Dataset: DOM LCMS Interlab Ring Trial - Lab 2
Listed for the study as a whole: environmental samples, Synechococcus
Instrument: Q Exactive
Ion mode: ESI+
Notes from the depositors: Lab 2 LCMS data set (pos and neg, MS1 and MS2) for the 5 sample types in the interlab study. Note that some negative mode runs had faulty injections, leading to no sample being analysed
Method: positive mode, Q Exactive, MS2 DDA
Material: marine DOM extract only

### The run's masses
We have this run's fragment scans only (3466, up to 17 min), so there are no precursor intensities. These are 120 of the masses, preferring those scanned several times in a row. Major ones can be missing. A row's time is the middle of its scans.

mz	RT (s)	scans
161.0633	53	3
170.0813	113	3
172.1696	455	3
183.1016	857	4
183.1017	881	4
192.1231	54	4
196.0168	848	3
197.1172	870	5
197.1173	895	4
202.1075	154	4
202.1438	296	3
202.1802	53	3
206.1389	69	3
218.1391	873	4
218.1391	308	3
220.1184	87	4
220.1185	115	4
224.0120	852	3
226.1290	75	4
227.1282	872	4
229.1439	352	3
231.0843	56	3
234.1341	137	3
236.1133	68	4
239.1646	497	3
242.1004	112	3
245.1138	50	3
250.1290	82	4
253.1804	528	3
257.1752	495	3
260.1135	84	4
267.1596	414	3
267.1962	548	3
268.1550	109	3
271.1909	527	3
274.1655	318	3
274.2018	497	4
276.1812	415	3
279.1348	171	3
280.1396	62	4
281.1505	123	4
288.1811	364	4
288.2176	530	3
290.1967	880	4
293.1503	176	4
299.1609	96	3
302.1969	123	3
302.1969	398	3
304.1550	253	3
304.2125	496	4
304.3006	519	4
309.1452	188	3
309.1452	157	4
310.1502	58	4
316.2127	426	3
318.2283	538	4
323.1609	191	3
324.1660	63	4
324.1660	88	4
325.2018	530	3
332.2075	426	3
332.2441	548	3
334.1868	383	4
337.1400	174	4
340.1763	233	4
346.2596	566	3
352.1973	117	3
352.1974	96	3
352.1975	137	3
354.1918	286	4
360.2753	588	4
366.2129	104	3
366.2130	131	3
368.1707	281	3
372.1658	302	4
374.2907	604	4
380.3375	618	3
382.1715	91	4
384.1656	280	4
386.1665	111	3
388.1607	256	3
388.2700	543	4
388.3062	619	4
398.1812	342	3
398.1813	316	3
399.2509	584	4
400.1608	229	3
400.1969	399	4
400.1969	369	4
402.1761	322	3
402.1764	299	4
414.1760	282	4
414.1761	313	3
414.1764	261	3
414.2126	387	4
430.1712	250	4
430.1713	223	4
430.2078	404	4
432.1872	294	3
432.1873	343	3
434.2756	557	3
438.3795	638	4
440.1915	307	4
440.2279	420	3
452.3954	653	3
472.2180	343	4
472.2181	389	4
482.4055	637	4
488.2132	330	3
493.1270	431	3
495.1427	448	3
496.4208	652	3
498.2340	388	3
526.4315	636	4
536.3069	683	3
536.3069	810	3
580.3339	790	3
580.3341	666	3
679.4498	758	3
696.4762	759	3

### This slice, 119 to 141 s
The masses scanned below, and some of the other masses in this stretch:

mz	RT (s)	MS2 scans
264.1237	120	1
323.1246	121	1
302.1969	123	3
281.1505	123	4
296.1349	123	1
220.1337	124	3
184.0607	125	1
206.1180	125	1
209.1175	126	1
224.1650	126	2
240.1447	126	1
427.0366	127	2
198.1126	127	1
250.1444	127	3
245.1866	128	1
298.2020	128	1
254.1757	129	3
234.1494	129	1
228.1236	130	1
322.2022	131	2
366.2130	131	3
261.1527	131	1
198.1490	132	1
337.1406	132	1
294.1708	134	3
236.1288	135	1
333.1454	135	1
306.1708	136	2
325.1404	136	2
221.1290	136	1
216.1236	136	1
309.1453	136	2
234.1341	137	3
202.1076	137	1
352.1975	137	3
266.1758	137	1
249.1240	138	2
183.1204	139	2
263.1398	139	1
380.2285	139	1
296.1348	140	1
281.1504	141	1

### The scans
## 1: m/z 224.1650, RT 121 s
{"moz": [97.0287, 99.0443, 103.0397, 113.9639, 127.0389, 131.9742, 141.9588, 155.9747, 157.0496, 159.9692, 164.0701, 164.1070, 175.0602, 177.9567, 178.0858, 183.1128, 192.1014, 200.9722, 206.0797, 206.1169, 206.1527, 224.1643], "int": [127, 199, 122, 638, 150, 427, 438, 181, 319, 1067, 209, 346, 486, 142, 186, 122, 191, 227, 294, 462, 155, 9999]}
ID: Tentative composition C13H22NO2+. Another ion of the same compound would help confirm this.

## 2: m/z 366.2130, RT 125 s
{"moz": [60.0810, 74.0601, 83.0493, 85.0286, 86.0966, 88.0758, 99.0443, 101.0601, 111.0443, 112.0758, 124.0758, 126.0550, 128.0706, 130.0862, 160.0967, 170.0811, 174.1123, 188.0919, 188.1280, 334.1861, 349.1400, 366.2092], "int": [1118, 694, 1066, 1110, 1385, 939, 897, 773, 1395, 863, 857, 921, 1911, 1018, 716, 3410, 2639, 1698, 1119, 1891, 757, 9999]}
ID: Precursor loses CH4O to 334.1861. Candidate ion formulas, none certain: C16H32NO8+ 0.87. Assuming C16H32NO8+: assigned product ions: 334.1861 C15H28NO7+, 188.1280 C9H18NO3+, 188.0919 C8H14NO4+, 174.1123 C8H16NO3+, 170.0811 C8H12NO3+, 160.0967 C7H14NO3+, 111.0443 C6H7O2+, 101.0601 C5H9O2+, 99.0443 C5H7O2+, 85.0286 C4H5O2+, 83.0493 C5H7O+.

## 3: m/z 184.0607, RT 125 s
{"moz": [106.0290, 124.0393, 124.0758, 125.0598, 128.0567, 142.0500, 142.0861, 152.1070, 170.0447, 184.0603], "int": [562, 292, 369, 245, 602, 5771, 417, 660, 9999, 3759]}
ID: Ion formula C8H10NO4+; adduct and structure open. Class: Pyridines and derivatives.
Peak formulas, by exact mass: m/z 184.0603 C8H10NO4+ (precursor) | m/z 170.0447 C7H8NO4+ loss of CH2 | m/z 142.0500 C6H8NO3+ loss of C2H2O | m/z 106.0290 C6H4NO+ loss of C2H6O3

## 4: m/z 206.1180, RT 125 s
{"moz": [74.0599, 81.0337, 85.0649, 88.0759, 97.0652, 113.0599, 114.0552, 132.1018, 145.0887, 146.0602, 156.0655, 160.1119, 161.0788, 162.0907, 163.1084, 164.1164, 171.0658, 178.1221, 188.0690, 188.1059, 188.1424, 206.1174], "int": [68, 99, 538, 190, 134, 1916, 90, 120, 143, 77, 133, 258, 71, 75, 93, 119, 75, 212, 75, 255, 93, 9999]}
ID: Ion formula C12H16NO2+; adduct and structure open.
Peak formulas, by exact mass: m/z 206.1174 C12H16NO2+ (precursor) | m/z 178.1221 C11H16NO+ loss of CO | m/z 160.1119 C11H14N+ loss of CH2O2 | m/z 146.0602 C9H8NO+ loss of C3H8O | m/z 114.0552 C5H8NO2+ loss of C7H8 | m/z 113.0599 C6H9O2+ loss of C6H7N | m/z 97.0652 C6H9O+ | m/z 88.0759 C4H10NO+ | m/z 85.0649 C5H9O+ | m/z 81.0337 C5H5O+

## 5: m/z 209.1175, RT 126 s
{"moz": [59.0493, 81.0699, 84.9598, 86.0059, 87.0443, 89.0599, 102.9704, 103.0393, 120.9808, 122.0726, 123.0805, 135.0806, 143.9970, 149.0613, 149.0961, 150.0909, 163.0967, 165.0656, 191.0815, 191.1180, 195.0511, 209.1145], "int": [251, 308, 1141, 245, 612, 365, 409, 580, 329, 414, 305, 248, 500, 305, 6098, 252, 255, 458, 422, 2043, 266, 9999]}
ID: Precursor loses C2H4O2 to 149.0961. Fragments with one fitting formula: 149.0961 C10H13O+, 103.0393 C4H7O3+, 89.0599 C4H9O2+, 87.0443 C4H7O2+, 81.0699 C6H9+.

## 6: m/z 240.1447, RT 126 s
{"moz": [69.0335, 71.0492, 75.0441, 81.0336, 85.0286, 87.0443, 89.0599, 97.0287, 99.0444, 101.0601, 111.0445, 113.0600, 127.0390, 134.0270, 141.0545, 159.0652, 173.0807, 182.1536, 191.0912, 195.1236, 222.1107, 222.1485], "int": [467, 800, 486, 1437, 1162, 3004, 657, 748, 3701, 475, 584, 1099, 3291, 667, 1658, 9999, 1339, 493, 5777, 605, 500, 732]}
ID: Ion C9H22NO6+, likely [M+NH4]+ of C9H18O6; structure open.
Peak formulas, by exact mass: m/z 195.1236 C8H19O5+ loss of CH3NO | m/z 191.0912 C8H15O5+ | m/z 173.0807 C8H13O4+ | m/z 159.0652 C7H11O4+ | m/z 141.0545 C7H9O3+ | m/z 127.0390 C6H7O3+ | m/z 113.0600 C6H9O2+ | m/z 111.0445 C6H7O2+ | m/z 101.0601 C5H9O2+ | m/z 99.0444 C5H7O2+ | m/z 97.0287 C5H5O2+ | m/z 89.0599 C4H9O2+ | m/z 87.0443 C4H7O2+ | m/z 85.0286 C4H5O2+ | m/z 81.0336 C5H5O+ | m/z 75.0441 C3H7O2+ | m/z 71.0492 C4H7O+ | m/z 69.0335 C4H5O+

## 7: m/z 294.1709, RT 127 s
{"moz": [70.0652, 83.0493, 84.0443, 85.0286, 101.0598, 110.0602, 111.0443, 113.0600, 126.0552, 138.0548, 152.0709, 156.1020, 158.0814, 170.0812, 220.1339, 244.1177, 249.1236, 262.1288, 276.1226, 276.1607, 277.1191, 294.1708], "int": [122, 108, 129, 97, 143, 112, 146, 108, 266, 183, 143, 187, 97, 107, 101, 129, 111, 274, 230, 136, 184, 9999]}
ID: Tentative composition C16H24NO4+.
Peak formulas, by exact mass: m/z 294.1708 C16H24NO4+ (precursor) | m/z 220.1339 C13H18NO2+ loss of C3H6O2 | m/z 170.0812 C8H12NO3+ | m/z 158.0814 C7H12NO3+ | m/z 156.1020 C8H14NO2+ | m/z 152.0709 C8H10NO2+ | m/z 138.0548 C7H8NO2+ | m/z 126.0552 C6H8NO2+ | m/z 113.0600 C6H9O2+ | m/z 111.0443 C6H7O2+ | m/z 110.0602 C6H8NO+ | m/z 101.0598 C5H9O2+ | m/z 85.0286 C4H5O2+ | m/z 84.0443 C4H6NO+ | m/z 83.0493 C5H7O+ | m/z 70.0652 C4H8N+

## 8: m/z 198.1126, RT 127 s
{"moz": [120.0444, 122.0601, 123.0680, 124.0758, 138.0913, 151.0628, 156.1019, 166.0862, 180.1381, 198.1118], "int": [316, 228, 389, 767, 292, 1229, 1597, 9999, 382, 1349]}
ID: Ion C10H16NO3+, likely [M+H]+ of C10H15NO3; structure open.
Peak formulas, by exact mass: m/z 198.1118 C10H16NO3+ (precursor) | m/z 166.0862 C9H12NO2+ loss of CH4O | m/z 156.1019 C8H14NO2+ loss of C2H2O | m/z 151.0628 C8H9NO2+• | m/z 124.0758 C7H10NO+ loss of C3H6O2

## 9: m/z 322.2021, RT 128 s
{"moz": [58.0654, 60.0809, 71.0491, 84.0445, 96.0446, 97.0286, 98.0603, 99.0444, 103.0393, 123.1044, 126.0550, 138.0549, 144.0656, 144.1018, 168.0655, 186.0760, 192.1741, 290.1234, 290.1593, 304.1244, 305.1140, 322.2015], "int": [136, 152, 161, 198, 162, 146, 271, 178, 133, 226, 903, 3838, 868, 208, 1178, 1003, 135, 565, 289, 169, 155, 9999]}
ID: Ion formula C18H28NO4+; adduct and structure open.
Peak formulas, by exact mass: m/z 322.2015 C18H28NO4+ (precursor) | m/z 186.0760 C8H12NO4+ | m/z 168.0655 C8H10NO3+ | m/z 144.1018 C7H14NO2+ | m/z 144.0656 C6H10NO3+ | m/z 138.0549 C7H8NO2+ | m/z 126.0550 C6H8NO2+ | m/z 99.0444 C5H7O2+ | m/z 98.0603 C5H8NO+ | m/z 96.0446 C5H6NO+ | m/z 84.0445 C4H6NO+ | m/z 71.0491 C4H7O+

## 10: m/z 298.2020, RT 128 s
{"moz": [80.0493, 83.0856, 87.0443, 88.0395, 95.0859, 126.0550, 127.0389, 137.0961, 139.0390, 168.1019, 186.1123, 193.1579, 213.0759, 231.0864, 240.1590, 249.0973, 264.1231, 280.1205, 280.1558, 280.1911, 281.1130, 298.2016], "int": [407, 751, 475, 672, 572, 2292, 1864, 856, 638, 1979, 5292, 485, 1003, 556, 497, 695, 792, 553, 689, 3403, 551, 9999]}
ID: Ion formula C16H28NO4+; adduct and structure open.
Peak formulas, by exact mass: m/z 298.2016 C16H28NO4+ (precursor) | m/z 280.1911 C16H26NO3+ loss of H2O | m/z 240.1590 C13H22NO3+ loss of C3H6O | m/z 193.1579 C13H21O+ | m/z 186.1123 C9H16NO3+ | m/z 168.1019 C9H14NO2+ | m/z 139.0390 C7H7O3+ | m/z 127.0389 C6H7O3+ | m/z 126.0550 C6H8NO2+ | m/z 95.0859 C7H11+ | m/z 88.0395 C3H6NO2+ | m/z 87.0443 C4H7O2+ | m/z 83.0856 C6H11+ | m/z 80.0493 C5H6N+

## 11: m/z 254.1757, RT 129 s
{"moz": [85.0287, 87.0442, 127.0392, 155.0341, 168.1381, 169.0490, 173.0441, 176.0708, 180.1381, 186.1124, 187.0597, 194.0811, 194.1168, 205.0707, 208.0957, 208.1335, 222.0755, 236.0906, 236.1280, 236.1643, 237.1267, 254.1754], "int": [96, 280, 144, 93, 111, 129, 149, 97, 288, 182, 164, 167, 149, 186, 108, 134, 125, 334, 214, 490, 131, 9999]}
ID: Tentative composition C14H24NO3+. This scan alone may not settle the call.
Peak formulas, by exact mass: m/z 254.1754 C14H24NO3+ (precursor) | m/z 236.1643 C14H22NO2+ loss of H2O | m/z 208.1335 C12H18NO2+ loss of C2H6O | m/z 194.1168 C11H16NO2+ loss of C3H8O | m/z 186.1124 C9H16NO3+ loss of C5H8 | m/z 180.1381 C11H18NO+ loss of C3H6O2 | m/z 168.1381 C10H18NO+ loss of C4H6O2 | m/z 127.0392 C6H7O3+ | m/z 87.0442 C4H7O2+ | m/z 85.0287 C4H5O2+

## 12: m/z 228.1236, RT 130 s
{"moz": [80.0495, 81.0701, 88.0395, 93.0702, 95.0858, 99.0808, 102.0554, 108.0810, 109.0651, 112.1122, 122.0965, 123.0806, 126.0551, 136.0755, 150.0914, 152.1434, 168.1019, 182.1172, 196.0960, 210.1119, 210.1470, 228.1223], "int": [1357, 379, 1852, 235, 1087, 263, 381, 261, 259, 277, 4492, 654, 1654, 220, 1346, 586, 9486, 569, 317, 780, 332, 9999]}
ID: Ion C11H18NO4+, likely [M+H]+ of C11H17NO4; structure open. Class: Carboxylic acids and derivatives.
Peak formulas, by exact mass: m/z 228.1223 C11H18NO4+ (precursor) | m/z 210.1119 C11H16NO3+ loss of H2O | m/z 182.1172 C10H16NO2+ loss of CH2O2 | m/z 168.1019 C9H14NO2+ loss of C2H4O2 | m/z 150.0914 C9H12NO+ loss of C2H6O3 | m/z 126.0551 C6H8NO2+ | m/z 122.0965 C8H12N+ | m/z 102.0554 C4H8NO2+ | m/z 95.0858 C7H11+ | m/z 88.0395 C3H6NO2+ | m/z 80.0495 C5H6N+

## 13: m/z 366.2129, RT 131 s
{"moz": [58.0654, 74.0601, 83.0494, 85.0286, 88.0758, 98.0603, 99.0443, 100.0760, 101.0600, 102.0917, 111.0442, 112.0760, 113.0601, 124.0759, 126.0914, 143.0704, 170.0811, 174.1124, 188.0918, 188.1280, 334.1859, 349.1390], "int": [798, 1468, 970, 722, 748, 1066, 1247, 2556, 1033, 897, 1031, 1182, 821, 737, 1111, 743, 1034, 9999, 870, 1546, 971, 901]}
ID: Ion C16H32NO8+, likely [M+H]+ of C16H31NO8; structure open. Class: Organooxygen compounds.
Peak formulas, by exact mass: m/z 334.1859 C15H28NO7+ loss of CH4O | m/z 188.1280 C9H18NO3+ | m/z 188.0918 C8H14NO4+ | m/z 174.1124 C8H16NO3+ | m/z 170.0811 C8H12NO3+ | m/z 143.0704 C7H11O3+ | m/z 126.0914 C7H12NO+ | m/z 124.0759 C7H10NO+ | m/z 113.0601 C6H9O2+ | m/z 112.0760 C6H10NO+ | m/z 111.0442 C6H7O2+ | m/z 102.0917 C5H12NO+ | m/z 101.0600 C5H9O2+ | m/z 100.0760 C5H10NO+ | m/z 99.0443 C5H7O2+ | m/z 98.0603 C5H8NO+ | m/z 88.0758 C4H10NO+ | m/z 85.0286 C4H5O2+ | m/z 83.0494 C5H7O+ | m/z 74.0601 C3H8NO+ | m/z 58.0654 C3H8N+

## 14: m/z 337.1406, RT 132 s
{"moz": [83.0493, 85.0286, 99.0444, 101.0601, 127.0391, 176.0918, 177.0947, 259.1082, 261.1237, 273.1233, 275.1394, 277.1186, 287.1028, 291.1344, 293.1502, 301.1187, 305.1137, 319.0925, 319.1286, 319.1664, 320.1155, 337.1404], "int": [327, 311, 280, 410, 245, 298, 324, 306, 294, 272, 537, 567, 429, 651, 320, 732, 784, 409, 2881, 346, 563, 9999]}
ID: Ion C16H21N2O6+, likely [M+H]+ of C16H20N2O6; structure open.
Peak formulas, by exact mass: m/z 337.1404 C16H21N2O6+ (precursor) | m/z 319.1286 C16H19N2O5+ loss of H2O | m/z 305.1137 C15H17N2O5+ loss of CH4O | m/z 301.1187 C16H17N2O4+ loss of 2 H2O | m/z 293.1502 C15H21N2O4+ loss of CO2 | m/z 291.1344 C15H19N2O4+ loss of CH2O2 | m/z 287.1028 C15H15N2O4+ | m/z 277.1186 C14H17N2O4+ loss of C2H4O2 | m/z 275.1394 C15H19N2O3+ loss of CH2O3 | m/z 273.1233 C15H17N2O3+ loss of CH2O2 + H2O | m/z 261.1237 C14H17N2O3+ loss of C2H4O3 | m/z 259.1082 C14H15N2O3+ loss of C2H6O3 | m/z 176.0918 C7H14NO4+ | m/z 127.0391 C6H7O3+ | m/z 101.0601 C5H9O2+ | m/z 99.0444 C5H7O2+ | m/z 85.0286 C4H5O2+ | m/z 83.0493 C5H7O+

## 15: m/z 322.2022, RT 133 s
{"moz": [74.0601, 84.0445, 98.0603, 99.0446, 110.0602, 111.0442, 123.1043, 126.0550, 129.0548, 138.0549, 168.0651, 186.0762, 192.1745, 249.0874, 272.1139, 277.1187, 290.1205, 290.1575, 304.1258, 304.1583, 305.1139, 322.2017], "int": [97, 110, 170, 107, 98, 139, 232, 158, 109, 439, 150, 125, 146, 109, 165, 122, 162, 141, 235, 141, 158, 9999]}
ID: Ion formula C18H28NO4+; adduct and structure open. This scan alone may not settle the call.
Peak formulas, by exact mass: m/z 322.2017 C18H28NO4+ (precursor) | m/z 192.1745 C13H22N+ | m/z 186.0762 C8H12NO4+ | m/z 168.0651 C8H10NO3+ | m/z 138.0549 C7H8NO2+ | m/z 129.0548 C6H9O3+ | m/z 126.0550 C6H8NO2+ | m/z 111.0442 C6H7O2+ | m/z 110.0602 C6H8NO+ | m/z 99.0446 C5H7O2+ | m/z 98.0603 C5H8NO+ | m/z 84.0445 C4H6NO+ | m/z 74.0601 C3H8NO+

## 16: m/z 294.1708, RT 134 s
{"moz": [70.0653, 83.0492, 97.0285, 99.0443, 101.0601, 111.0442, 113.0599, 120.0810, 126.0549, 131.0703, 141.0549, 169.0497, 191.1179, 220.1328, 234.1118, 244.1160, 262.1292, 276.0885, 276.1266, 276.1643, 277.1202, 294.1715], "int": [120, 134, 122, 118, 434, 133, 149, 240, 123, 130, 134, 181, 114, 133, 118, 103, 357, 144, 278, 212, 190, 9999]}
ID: Ion formula C16H24NO4+; adduct and structure open.
Peak formulas, by exact mass: m/z 294.1715 C16H24NO4+ (precursor) | m/z 234.1118 C13H16NO3+ loss of C3H8O | m/z 220.1328 C13H18NO2+ loss of C3H6O2 | m/z 169.0497 C8H9O4+ | m/z 141.0549 C7H9O3+ | m/z 131.0703 C6H11O3+ | m/z 126.0549 C6H8NO2+ | m/z 120.0810 C8H10N+ | m/z 113.0599 C6H9O2+ | m/z 111.0442 C6H7O2+ | m/z 101.0601 C5H9O2+ | m/z 99.0443 C5H7O2+ | m/z 97.0285 C5H5O2+ | m/z 83.0492 C5H7O+ | m/z 70.0653 C4H8N+

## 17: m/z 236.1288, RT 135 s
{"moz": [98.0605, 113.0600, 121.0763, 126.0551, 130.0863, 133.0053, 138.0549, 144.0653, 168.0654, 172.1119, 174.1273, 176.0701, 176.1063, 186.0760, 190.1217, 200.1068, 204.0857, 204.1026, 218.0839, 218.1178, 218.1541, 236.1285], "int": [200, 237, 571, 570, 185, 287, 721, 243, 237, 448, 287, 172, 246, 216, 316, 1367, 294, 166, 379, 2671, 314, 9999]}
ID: Ion formula C13H18NO3+; adduct and structure open.
Peak formulas, by exact mass: m/z 236.1285 C13H18NO3+ (precursor) | m/z 218.1178 C13H16NO2+ loss of H2O | m/z 204.1026 C12H14NO2+ loss of CH4O | m/z 200.1068 C13H14NO+ loss of 2 H2O | m/z 176.1063 C11H14NO+ loss of C2H4O2 | m/z 176.0701 C10H10NO2+ loss of C3H8O | m/z 174.1273 C12H16N+ loss of CH2O3 | m/z 172.1119 C12H14N+ loss of CH2O2 + H2O | m/z 168.0654 C8H10NO3+ loss of C5H8 | m/z 144.0653 C6H10NO3+ loss of C7H8 | m/z 138.0549 C7H8NO2+ loss of C6H10O | m/z 130.0863 C6H12NO2+ | m/z 126.0551 C6H8NO2+ | m/z 113.0600 C6H9O2+ | m/z 98.0605 C5H8NO+

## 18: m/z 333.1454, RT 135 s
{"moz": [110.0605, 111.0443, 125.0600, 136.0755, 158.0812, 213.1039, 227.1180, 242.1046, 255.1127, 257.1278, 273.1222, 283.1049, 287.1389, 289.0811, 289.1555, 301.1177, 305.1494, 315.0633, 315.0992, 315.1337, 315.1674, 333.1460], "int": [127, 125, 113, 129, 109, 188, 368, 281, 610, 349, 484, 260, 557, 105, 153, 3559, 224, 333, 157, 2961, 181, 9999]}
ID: Ion C17H21N2O5+, likely [M+H]+ of C17H20N2O5; structure open.
Peak formulas, by exact mass: m/z 333.1460 C17H21N2O5+ (precursor) | m/z 315.1337 C17H19N2O4+ loss of H2O | m/z 305.1494 C16H21N2O4+ loss of CO | m/z 301.1177 C16H17N2O4+ loss of CH4O | m/z 289.1555 C16H21N2O3+ loss of CO2 | m/z 287.1389 C16H19N2O3+ loss of CH2O2 | m/z 257.1278 C15H17N2O2+ loss of C2H4O3 | m/z 255.1127 C15H15N2O2+ loss of C2H6O3 | m/z 227.1180 C14H15N2O+

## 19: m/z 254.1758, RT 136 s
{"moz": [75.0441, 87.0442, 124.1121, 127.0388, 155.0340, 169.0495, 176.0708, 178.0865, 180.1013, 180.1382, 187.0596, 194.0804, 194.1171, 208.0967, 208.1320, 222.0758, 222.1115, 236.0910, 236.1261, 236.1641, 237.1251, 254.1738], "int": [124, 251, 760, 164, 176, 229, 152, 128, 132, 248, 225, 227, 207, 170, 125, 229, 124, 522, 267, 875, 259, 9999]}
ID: Ion formula C14H24NO3+; adduct and structure open.

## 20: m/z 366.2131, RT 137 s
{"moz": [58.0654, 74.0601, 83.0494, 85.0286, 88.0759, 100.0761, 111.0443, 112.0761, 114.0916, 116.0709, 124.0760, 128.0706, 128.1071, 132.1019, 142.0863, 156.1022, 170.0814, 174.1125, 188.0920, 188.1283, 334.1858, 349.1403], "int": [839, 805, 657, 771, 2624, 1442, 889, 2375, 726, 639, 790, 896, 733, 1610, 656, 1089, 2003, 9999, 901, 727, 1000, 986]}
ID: [M+H]+ of C16H31NO8; a weak lead is COC1C(C)OC(OC2C(C)OC(O)C(O)C2N(C)C)C(OC)C1O or something close to it.
Peak formulas, by exact mass: m/z 334.1858 C15H28NO7+ loss of CH4O | m/z 188.1283 C9H18NO3+ | m/z 188.0920 C8H14NO4+ | m/z 174.1125 C8H16NO3+ | m/z 170.0814 C8H12NO3+ | m/z 156.1022 C8H14NO2+ | m/z 142.0863 C7H12NO2+ | m/z 132.1019 C6H14NO2+ | m/z 128.1071 C7H14NO+ | m/z 128.0706 C6H10NO2+ | m/z 124.0760 C7H10NO+ | m/z 116.0709 C5H10NO2+ | m/z 114.0916 C6H12NO+ | m/z 112.0761 C6H10NO+ | m/z 111.0443 C6H7O2+ | m/z 100.0761 C5H10NO+ | m/z 88.0759 C4H10NO+ | m/z 85.0286 C4H5O2+ | m/z 83.0494 C5H7O+ | m/z 74.0601 C3H8NO+ | m/z 58.0654 C3H8N+

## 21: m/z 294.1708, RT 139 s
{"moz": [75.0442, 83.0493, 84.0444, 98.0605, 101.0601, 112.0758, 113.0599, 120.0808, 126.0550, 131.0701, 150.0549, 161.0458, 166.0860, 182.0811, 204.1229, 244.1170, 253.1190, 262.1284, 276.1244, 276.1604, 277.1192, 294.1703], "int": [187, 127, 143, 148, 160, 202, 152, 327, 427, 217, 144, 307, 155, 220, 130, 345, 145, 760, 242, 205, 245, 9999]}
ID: Ion formula C16H24NO4+; adduct and structure open. This scan alone may not settle the call.
Peak formulas, by exact mass: m/z 294.1703 C16H24NO4+ (precursor) | m/z 276.1604 C16H22NO3+ loss of H2O | m/z 204.1229 C9H18NO4+ loss of C7H6 | m/z 182.0811 C9H12NO3+ | m/z 166.0860 C9H12NO2+ | m/z 150.0549 C8H8NO2+ | m/z 131.0701 C6H11O3+ | m/z 126.0550 C6H8NO2+ | m/z 120.0808 C8H10N+ | m/z 113.0599 C6H9O2+ | m/z 112.0758 C6H10NO+ | m/z 101.0601 C5H9O2+ | m/z 98.0605 C5H8NO+ | m/z 84.0444 C4H6NO+ | m/z 83.0493 C5H7O+ | m/z 75.0442 C3H7O2+

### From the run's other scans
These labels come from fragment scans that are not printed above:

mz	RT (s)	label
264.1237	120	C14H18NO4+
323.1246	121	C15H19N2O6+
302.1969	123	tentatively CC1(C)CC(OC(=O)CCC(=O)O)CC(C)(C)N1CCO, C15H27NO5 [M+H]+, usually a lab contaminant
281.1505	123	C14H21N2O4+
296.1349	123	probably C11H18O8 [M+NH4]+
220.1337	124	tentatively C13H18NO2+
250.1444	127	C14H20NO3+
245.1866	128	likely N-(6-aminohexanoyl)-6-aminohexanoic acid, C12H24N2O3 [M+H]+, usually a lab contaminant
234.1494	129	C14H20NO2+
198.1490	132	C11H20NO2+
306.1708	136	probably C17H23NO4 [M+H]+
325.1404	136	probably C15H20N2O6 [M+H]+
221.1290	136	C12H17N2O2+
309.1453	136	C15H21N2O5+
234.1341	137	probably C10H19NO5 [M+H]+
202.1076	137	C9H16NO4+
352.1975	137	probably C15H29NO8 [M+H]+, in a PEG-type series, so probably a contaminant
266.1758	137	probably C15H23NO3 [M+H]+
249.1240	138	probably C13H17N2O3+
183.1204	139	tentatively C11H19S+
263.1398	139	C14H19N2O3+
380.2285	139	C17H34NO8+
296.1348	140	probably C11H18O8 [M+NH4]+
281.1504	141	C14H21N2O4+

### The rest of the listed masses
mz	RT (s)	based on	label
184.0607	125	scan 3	C8H10NO4+
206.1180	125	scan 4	C12H16NO2+
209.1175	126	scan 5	unknown
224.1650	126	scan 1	tentatively C13H22NO2+
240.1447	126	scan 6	probably C9H18O6 [M+NH4]+
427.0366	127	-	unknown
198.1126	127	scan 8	probably C10H15NO3 [M+H]+
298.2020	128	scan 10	C16H28NO4+
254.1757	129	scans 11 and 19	tentatively C14H24NO3+
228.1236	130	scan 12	probably C11H17NO4 [M+H]+
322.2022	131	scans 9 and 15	C18H28NO4+
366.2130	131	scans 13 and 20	tentatively COC1C(C)OC(OC2C(C)OC(O)C(O)C2N(C)C)C(OC)C1O or an isomer, C16H31NO8 [M+H]+
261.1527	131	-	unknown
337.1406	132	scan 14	probably C16H20N2O6 [M+H]+
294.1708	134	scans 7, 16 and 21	tentatively C16H24NO4+
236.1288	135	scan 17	C13H18NO3+
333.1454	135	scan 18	probably C17H20N2O5 [M+H]+
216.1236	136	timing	probably [M+H-H2O]+ of the molecule that gives 234.1341 (C10H19NO5)

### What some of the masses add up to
- At 137 s, 2 masses probably come from one molecule, C10H19NO5: 234.1341 [M+H]+ and 216.1236 [M+H-H2O]+.